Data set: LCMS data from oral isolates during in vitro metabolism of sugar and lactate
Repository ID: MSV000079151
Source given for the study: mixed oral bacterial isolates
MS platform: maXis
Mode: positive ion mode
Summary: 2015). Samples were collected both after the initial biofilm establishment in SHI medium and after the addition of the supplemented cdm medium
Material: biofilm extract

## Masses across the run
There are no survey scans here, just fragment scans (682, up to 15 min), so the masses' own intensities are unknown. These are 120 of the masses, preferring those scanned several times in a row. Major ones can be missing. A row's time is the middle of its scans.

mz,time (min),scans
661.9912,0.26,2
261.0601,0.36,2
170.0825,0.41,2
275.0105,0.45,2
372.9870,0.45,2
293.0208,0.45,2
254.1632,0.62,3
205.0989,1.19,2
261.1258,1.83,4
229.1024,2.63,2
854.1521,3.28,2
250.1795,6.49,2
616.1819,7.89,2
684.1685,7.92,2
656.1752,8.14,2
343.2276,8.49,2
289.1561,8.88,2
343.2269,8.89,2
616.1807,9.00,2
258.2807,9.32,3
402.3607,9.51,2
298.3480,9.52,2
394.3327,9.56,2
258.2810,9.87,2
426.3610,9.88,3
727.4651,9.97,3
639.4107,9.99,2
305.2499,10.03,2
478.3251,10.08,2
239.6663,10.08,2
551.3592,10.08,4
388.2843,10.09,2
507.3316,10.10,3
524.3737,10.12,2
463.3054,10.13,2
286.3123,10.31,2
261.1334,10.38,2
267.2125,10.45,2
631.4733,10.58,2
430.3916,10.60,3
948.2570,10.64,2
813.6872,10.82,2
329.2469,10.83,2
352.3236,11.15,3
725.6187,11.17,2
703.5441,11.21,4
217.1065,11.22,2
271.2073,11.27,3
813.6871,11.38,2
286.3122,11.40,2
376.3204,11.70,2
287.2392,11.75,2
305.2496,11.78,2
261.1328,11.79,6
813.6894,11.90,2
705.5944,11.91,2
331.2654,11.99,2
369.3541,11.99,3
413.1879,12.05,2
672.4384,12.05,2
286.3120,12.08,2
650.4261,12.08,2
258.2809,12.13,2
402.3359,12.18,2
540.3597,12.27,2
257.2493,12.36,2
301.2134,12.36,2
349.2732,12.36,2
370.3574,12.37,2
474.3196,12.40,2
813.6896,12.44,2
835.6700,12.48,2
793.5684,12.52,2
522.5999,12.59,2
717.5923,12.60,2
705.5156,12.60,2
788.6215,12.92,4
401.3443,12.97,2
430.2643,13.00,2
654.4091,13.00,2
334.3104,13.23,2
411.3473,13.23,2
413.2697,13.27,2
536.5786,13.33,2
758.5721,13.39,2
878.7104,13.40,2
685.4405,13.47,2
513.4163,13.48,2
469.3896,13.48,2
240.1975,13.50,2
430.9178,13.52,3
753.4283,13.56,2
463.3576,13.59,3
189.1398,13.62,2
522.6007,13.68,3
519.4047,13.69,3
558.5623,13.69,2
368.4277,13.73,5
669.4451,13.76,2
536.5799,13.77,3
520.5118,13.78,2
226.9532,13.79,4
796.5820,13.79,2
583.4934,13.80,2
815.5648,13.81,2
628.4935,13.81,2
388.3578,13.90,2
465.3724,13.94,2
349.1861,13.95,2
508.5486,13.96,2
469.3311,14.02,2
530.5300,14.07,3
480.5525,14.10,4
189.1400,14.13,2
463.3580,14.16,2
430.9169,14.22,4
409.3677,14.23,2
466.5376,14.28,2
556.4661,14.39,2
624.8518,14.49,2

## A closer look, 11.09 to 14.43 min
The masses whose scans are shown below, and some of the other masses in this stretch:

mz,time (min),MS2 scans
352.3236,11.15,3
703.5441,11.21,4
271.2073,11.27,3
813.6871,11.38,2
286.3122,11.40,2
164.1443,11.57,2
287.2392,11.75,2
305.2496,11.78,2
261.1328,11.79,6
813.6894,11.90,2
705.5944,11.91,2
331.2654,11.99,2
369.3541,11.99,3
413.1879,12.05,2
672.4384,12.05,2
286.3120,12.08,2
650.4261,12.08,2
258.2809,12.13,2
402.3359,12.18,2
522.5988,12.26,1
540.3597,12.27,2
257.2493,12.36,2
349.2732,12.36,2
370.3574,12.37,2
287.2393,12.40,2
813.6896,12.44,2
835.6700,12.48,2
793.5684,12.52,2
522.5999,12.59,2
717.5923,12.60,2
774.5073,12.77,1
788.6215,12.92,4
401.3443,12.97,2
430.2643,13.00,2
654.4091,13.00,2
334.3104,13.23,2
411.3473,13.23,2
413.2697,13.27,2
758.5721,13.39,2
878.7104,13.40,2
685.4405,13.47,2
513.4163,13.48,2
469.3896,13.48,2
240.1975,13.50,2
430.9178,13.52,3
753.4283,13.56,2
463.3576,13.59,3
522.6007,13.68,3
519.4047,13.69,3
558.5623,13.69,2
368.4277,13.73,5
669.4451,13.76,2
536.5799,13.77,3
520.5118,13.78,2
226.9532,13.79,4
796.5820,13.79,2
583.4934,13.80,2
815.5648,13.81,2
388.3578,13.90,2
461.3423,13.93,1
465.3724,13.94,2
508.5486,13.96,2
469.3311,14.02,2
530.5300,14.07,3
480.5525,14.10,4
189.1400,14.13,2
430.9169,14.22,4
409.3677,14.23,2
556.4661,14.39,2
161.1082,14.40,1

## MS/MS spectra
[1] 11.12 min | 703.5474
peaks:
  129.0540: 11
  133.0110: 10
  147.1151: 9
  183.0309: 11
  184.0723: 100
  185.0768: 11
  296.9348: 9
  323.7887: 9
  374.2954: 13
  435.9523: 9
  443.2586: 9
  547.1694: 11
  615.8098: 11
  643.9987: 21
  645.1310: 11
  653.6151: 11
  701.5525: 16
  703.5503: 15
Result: C38H76N2O7P+; most likely C38H75N2O7P as [M+H]+. No structure assigned. A better scan would help confirm this. Estimated probability 0.77.
Peaks: 129.0540 C6H9O3+; 147.1151 C11H15+; 184.0723 C5H15NO4P+

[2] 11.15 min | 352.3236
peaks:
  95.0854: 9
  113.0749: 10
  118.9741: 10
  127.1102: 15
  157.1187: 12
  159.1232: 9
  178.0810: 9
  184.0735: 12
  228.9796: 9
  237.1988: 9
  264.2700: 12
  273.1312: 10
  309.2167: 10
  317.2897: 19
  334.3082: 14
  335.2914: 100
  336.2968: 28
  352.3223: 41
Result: Ion formula probably C22H42NO2+. Estimated probability 0.73.
Peaks: 95.0854 C7H11+; 127.1102 C8H15O+; 264.2700 C18H34N+; 334.3082 C22H40NO+; 335.2914 C22H39O2+; 352.3223 C22H42NO2+ precursor

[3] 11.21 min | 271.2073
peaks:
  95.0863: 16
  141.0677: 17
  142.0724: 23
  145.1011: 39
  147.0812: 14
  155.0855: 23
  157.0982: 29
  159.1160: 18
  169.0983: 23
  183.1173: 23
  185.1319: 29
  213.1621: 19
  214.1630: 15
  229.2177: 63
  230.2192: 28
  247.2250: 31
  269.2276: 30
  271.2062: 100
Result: Ion formula probably C19H27O+. A better scan would help confirm this.

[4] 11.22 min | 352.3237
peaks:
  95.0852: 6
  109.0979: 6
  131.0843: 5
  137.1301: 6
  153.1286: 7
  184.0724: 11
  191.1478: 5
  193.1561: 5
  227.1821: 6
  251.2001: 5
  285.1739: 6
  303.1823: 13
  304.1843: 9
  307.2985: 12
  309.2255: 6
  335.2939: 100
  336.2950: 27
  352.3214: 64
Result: Ion formula probably C22H42NO2+. Estimated probability 0.60.
Peaks: 95.0852 C7H11+; 131.0843 C10H11+; 153.1286 C10H17O+; 193.1561 C13H21O+; 251.2001 C16H27O2+; 307.2985 C21H39O+; 335.2939 C22H39O2+; 352.3214 C22H42NO2+ precursor

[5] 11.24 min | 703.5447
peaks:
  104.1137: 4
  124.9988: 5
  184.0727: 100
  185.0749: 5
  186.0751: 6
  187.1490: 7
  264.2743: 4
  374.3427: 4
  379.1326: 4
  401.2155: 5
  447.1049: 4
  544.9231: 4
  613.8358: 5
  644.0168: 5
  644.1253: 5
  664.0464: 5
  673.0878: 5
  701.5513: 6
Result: C38H76N2O7P+; most likely C38H75N2O7P as [M+H]+. No structure assigned. A better scan would help confirm this. Estimated probability 0.74.
Peaks: 184.0727 C5H15NO4P+; 187.1490 C14H19+; 374.3427 C25H44NO+

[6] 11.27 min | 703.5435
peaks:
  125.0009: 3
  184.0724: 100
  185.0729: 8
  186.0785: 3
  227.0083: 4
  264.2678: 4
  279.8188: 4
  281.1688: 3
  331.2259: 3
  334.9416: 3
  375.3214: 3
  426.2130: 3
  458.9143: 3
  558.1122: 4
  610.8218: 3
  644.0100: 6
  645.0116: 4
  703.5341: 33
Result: C38H76N2O7P+; most likely C38H75N2O7P as [M+H]+. No structure assigned. Estimated probability 0.84. Class: Glycerophospholipids.
Peaks: 184.0724 C5H15NO4P+; 264.2678 C18H34N+; 703.5341 C38H76N2O7P+ precursor

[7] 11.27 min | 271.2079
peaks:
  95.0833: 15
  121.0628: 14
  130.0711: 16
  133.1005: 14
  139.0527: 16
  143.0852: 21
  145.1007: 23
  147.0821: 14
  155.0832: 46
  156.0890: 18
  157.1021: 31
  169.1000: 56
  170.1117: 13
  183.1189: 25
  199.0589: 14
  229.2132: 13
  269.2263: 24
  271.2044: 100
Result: Ion formula probably C19H27O+.

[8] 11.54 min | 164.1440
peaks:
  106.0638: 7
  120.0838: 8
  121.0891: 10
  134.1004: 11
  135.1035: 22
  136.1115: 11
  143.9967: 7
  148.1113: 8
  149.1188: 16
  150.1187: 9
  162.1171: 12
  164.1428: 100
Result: C11H18N+; most likely C11H17N as [M+H]+. No structure assigned. Estimated probability 0.85.
Peaks: 106.0638 C7H8N+; 136.1115 C9H14N+; 148.1113 C10H14N+; 164.1428 C11H18N+ precursor

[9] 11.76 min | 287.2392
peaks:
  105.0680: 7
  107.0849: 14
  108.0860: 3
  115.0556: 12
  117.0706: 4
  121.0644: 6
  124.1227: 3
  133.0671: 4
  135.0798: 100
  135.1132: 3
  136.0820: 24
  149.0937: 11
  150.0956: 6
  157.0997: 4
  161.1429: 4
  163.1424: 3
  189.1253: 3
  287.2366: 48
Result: C20H31O+; most likely C20H30O as [M+H]+. No structure assigned. Estimated probability 0.72.
Peaks: 105.0680 C8H9+; 107.0849 C8H11+; 115.0556 C9H7+; 117.0706 C9H9+; 121.0644 C8H9O+; 135.0798 C9H11O+; 157.0997 C12H13+; 287.2366 C20H31O+ precursor

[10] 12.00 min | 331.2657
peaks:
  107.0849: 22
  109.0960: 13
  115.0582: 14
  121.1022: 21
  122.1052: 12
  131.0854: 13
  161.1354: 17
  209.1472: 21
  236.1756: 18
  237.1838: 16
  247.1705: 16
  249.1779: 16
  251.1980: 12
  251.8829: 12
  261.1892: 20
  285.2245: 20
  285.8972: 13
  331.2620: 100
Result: Ion formula probably C22H35O2+.

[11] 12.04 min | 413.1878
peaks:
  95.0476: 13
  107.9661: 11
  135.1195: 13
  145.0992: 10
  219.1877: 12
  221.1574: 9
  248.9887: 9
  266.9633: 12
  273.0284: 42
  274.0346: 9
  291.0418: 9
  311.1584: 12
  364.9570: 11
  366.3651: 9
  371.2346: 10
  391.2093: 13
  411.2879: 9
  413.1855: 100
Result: [M+Na]+ of C22H31O4P; best candidate, uncertain: Isodecyl diphenyl phosphate, CC(C)CCCCCCCOP(=O)(Oc1ccccc1)Oc1ccccc1.

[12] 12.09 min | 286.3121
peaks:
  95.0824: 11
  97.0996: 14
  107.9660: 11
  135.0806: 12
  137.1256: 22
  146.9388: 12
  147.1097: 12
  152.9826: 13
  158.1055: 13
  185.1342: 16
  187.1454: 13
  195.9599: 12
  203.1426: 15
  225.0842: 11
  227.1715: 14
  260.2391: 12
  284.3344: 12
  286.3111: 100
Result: Ion formula probably C18H40NO+. A better scan would help confirm this. Much of the strong signal is not assigned to this ion.

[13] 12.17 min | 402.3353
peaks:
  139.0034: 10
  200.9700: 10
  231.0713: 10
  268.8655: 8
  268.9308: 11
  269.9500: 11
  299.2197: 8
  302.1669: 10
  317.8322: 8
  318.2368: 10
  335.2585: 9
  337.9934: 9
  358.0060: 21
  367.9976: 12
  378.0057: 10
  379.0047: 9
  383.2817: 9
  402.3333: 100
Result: Ion formula probably C26H44NO2+. A better scan would help confirm this.

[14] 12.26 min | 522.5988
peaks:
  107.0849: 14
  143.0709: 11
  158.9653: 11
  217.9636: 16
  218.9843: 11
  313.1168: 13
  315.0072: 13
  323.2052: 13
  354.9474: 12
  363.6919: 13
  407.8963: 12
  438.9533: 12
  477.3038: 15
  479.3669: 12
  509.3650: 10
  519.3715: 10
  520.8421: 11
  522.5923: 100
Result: Ion formula probably C36H76N+. A better scan would help confirm this. Much of the strong signal is not assigned to this ion.

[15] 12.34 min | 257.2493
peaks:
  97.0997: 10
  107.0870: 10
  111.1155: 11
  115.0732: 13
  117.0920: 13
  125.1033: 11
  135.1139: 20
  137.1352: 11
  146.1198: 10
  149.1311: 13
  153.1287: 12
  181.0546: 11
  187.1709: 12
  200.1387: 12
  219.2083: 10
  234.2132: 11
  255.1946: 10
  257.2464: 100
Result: Ion formula probably C16H33O2+.

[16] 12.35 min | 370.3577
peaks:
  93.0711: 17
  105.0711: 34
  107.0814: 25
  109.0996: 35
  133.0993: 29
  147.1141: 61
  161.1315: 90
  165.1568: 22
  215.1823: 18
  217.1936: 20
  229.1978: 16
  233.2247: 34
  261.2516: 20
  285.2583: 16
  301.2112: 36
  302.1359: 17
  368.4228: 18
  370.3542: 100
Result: Ion formula probably C27H45+. The selected precursor is its M+1 isotope peak.

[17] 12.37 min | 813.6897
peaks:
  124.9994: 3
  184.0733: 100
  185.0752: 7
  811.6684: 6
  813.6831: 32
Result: SM 42:2;O2, C47H93N2O6P, [M+H]+; sphingomyelin by its class-specific fragments.

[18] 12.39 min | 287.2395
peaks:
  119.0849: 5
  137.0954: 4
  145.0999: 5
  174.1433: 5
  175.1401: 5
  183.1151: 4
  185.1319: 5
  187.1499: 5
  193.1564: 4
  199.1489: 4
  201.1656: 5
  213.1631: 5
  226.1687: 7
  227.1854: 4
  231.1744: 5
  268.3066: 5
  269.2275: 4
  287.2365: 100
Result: Ion formula probably C20H31O+. Estimated probability 0.87.
Peaks: 119.0849 C9H11+; 137.0954 C9H13O+; 145.0999 C11H13+; 185.1319 C14H17+; 187.1499 C14H19+; 193.1564 C13H21O+; 199.1489 C15H19+; 201.1656 C15H21+; 213.1631 C16H21+; 231.1744 C16H23O+; 269.2275 C20H29+; 287.2365 C20H31O+ precursor

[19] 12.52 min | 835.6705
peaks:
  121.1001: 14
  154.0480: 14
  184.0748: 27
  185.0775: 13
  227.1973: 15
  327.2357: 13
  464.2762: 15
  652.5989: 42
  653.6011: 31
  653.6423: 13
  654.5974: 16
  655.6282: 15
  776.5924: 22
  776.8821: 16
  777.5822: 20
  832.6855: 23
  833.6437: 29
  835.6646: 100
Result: Appears at about the same time as scan 17, and the two masses fit one molecule, C47H93N2O6P, as [M+H]+ there and [M+Na]+ here. A weak lead: SM 42:2;O2, C47H93N2O6P, [M+Na]+. This ion alone may not settle the call. Estimated probability 0.70.
Peaks: 776.5924 C44H84NNaO6P+; 777.5822 C43H83N2NaO6P+; 835.6646 C47H93N2NaO6P+ precursor

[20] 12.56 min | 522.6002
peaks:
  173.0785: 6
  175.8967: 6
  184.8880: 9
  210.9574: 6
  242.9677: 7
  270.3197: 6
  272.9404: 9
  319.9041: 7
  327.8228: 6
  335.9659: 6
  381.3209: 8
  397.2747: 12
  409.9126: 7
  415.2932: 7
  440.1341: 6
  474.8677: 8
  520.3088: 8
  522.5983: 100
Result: Ion formula probably C36H76N+. A better scan would help confirm this.

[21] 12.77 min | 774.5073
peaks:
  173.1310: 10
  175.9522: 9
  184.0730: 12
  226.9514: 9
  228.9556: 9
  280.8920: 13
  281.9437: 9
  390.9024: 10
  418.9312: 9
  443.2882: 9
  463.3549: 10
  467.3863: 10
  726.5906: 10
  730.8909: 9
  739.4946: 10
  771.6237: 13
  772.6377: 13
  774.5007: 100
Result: PC 36:8, C44H72NO8P, [M+H]+; phosphatidylcholine by its class-specific fragments.
Peaks: 173.1310 C13H17+; 184.0730 C5H15NO4P+; 443.2882 C24H44O5P+; 774.5007 C44H73NO8P+ precursor

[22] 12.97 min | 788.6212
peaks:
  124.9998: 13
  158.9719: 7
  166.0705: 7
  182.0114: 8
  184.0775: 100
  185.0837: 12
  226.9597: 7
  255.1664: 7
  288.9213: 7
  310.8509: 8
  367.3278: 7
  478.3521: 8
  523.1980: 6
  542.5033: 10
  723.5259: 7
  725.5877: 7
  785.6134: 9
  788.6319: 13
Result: C44H87NO8P+; most likely C44H86NO8P as [M+H]+. No structure assigned. Estimated probability 0.75. Class: Glycerophospholipids.
Peaks: 124.9998 C2H6O4P+; 166.0705 C5H12NO5+; 184.0775 C12H10NO+

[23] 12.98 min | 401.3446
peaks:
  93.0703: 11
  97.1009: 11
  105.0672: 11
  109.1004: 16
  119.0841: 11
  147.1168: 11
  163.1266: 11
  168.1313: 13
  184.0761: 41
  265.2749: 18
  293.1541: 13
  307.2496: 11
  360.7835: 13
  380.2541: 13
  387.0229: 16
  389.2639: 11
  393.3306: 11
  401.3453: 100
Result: Low-mass fragments fit 97.1009 C7H13+, 93.0703 C7H9+.

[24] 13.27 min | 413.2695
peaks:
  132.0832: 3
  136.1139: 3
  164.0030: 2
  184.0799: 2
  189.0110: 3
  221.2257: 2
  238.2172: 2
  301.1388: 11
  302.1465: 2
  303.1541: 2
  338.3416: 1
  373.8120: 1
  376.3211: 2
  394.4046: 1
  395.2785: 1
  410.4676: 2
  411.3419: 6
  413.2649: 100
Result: [M+Na]+ of C24H38O4; a weak lead is Dioctyl Phthalate, CCCCCCCCOC(=O)c1ccccc1C(=O)OCCCCCCCC or something close to it.

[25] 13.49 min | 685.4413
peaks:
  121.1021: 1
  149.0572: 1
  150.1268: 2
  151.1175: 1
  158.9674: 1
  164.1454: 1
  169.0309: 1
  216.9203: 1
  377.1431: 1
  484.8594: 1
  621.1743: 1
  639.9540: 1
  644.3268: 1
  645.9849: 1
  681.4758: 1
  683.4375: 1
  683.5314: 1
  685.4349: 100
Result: Ion formula probably C42H63NaO4P+. This ion alone may not settle the call.

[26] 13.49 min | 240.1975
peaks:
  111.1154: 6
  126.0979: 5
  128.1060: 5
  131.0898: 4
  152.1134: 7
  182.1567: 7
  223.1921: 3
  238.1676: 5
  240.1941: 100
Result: Ion formula probably C14H26NO2+. A better scan would help confirm this.

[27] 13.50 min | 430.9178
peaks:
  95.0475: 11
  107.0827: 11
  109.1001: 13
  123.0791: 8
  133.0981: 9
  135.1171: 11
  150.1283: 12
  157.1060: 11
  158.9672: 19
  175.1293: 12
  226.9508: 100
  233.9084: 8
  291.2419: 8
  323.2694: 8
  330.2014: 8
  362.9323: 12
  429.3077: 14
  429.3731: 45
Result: Low-mass fragments fit 150.1283 C10H16N+, 135.1171 C10H15+.

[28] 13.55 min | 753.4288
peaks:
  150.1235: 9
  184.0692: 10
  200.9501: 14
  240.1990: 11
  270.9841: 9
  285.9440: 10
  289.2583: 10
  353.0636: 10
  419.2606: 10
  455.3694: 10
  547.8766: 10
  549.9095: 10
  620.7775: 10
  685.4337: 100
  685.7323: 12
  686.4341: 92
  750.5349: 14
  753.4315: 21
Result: Not annotated.

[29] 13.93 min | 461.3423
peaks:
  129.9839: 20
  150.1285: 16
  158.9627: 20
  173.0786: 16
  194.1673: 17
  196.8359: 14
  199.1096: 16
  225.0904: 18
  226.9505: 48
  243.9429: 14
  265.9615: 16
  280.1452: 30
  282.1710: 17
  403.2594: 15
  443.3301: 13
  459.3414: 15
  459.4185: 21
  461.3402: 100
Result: Precursor loses H2O to 443.3301. Low-mass fragments fit 150.1285 C10H16N+.

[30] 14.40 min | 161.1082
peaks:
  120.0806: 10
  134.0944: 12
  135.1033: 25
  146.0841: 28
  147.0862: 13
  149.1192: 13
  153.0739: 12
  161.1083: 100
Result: Composition C10H13N2+; not identified further. Estimated probability 0.99.
Peaks: 120.0806 C8H10N+; 134.0944 C9H12N+; 161.1083 C10H13N2+ precursor

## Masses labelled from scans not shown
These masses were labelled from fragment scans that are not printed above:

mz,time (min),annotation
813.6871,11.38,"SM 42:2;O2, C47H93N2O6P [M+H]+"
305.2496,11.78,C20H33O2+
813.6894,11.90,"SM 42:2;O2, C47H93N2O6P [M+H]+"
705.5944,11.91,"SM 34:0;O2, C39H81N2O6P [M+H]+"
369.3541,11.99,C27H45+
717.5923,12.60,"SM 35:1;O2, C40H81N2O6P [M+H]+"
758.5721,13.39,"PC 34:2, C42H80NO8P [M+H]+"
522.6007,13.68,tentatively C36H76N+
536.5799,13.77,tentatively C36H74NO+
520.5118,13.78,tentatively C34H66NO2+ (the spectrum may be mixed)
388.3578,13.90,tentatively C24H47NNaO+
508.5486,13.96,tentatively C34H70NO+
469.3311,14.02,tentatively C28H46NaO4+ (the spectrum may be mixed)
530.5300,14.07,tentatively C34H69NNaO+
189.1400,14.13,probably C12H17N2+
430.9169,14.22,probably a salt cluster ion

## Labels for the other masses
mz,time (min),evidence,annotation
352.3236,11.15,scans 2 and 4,tentatively C22H42NO2+
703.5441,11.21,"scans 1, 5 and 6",probably C38H75N2O7P [M+H]+
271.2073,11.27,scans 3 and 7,tentatively C19H27O+
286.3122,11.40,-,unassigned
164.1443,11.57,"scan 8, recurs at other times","probably C11H17N [M+H]+ (perhaps background, or a peak's tail)"
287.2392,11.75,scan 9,probably C20H30O [M+H]+
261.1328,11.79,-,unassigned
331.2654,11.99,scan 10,tentatively C22H35O2+
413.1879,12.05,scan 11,"tentatively Isodecyl diphenyl phosphate, C22H31O4P [M+Na]+, usually a lab contaminant"
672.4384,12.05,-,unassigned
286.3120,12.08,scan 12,tentatively C18H40NO+ (the spectrum may be mixed)
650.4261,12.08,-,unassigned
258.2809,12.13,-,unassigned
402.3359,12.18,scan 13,tentatively C26H44NO2+
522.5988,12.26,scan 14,tentatively C36H76N+ (the spectrum may be mixed)
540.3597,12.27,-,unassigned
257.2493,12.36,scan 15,tentatively C16H33O2+
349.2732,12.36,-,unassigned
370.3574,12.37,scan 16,perhaps an isotope peak of C27H45+
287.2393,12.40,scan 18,tentatively C20H31O+
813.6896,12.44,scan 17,"SM 42:2;O2, C47H93N2O6P [M+H]+"
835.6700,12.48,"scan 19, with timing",probably [M+Na]+ of the molecule that gives 813.6896 (SM 42:2;O2)
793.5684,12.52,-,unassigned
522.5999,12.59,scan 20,tentatively C36H76N+
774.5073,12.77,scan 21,"PC 36:8, C44H72NO8P [M+H]+"
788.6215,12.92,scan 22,probably C44H86NO8P [M+H]+
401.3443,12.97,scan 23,unassigned
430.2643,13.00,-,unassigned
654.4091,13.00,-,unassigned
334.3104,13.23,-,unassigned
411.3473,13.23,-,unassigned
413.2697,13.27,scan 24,"tentatively Dioctyl Phthalate or an isomer, C24H38O4 [M+Na]+, usually a lab contaminant"
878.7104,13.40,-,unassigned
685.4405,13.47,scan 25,tentatively C42H63NaO4P+
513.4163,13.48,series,"probably a PEG-type polymer or detergent, in a series with steps of C2H4O"
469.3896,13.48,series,"probably a PEG-type polymer or detergent, in a series with steps of C2H4O"
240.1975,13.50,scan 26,tentatively C14H26NO2+
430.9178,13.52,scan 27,unassigned
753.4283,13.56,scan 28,unassigned
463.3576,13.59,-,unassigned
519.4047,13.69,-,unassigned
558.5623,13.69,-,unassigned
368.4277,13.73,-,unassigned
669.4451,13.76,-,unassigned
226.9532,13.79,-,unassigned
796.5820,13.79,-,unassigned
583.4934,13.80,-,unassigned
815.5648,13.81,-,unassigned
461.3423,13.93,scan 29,unassigned
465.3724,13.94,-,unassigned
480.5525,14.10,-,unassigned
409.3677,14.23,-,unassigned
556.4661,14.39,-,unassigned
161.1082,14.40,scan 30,C10H13N2+

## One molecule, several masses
- At 12.44 min, 2 masses probably come from one molecule, SM 42:2;O2 (C47H93N2O6P): 813.6896 [M+H]+ and 835.6700 [M+Na]+.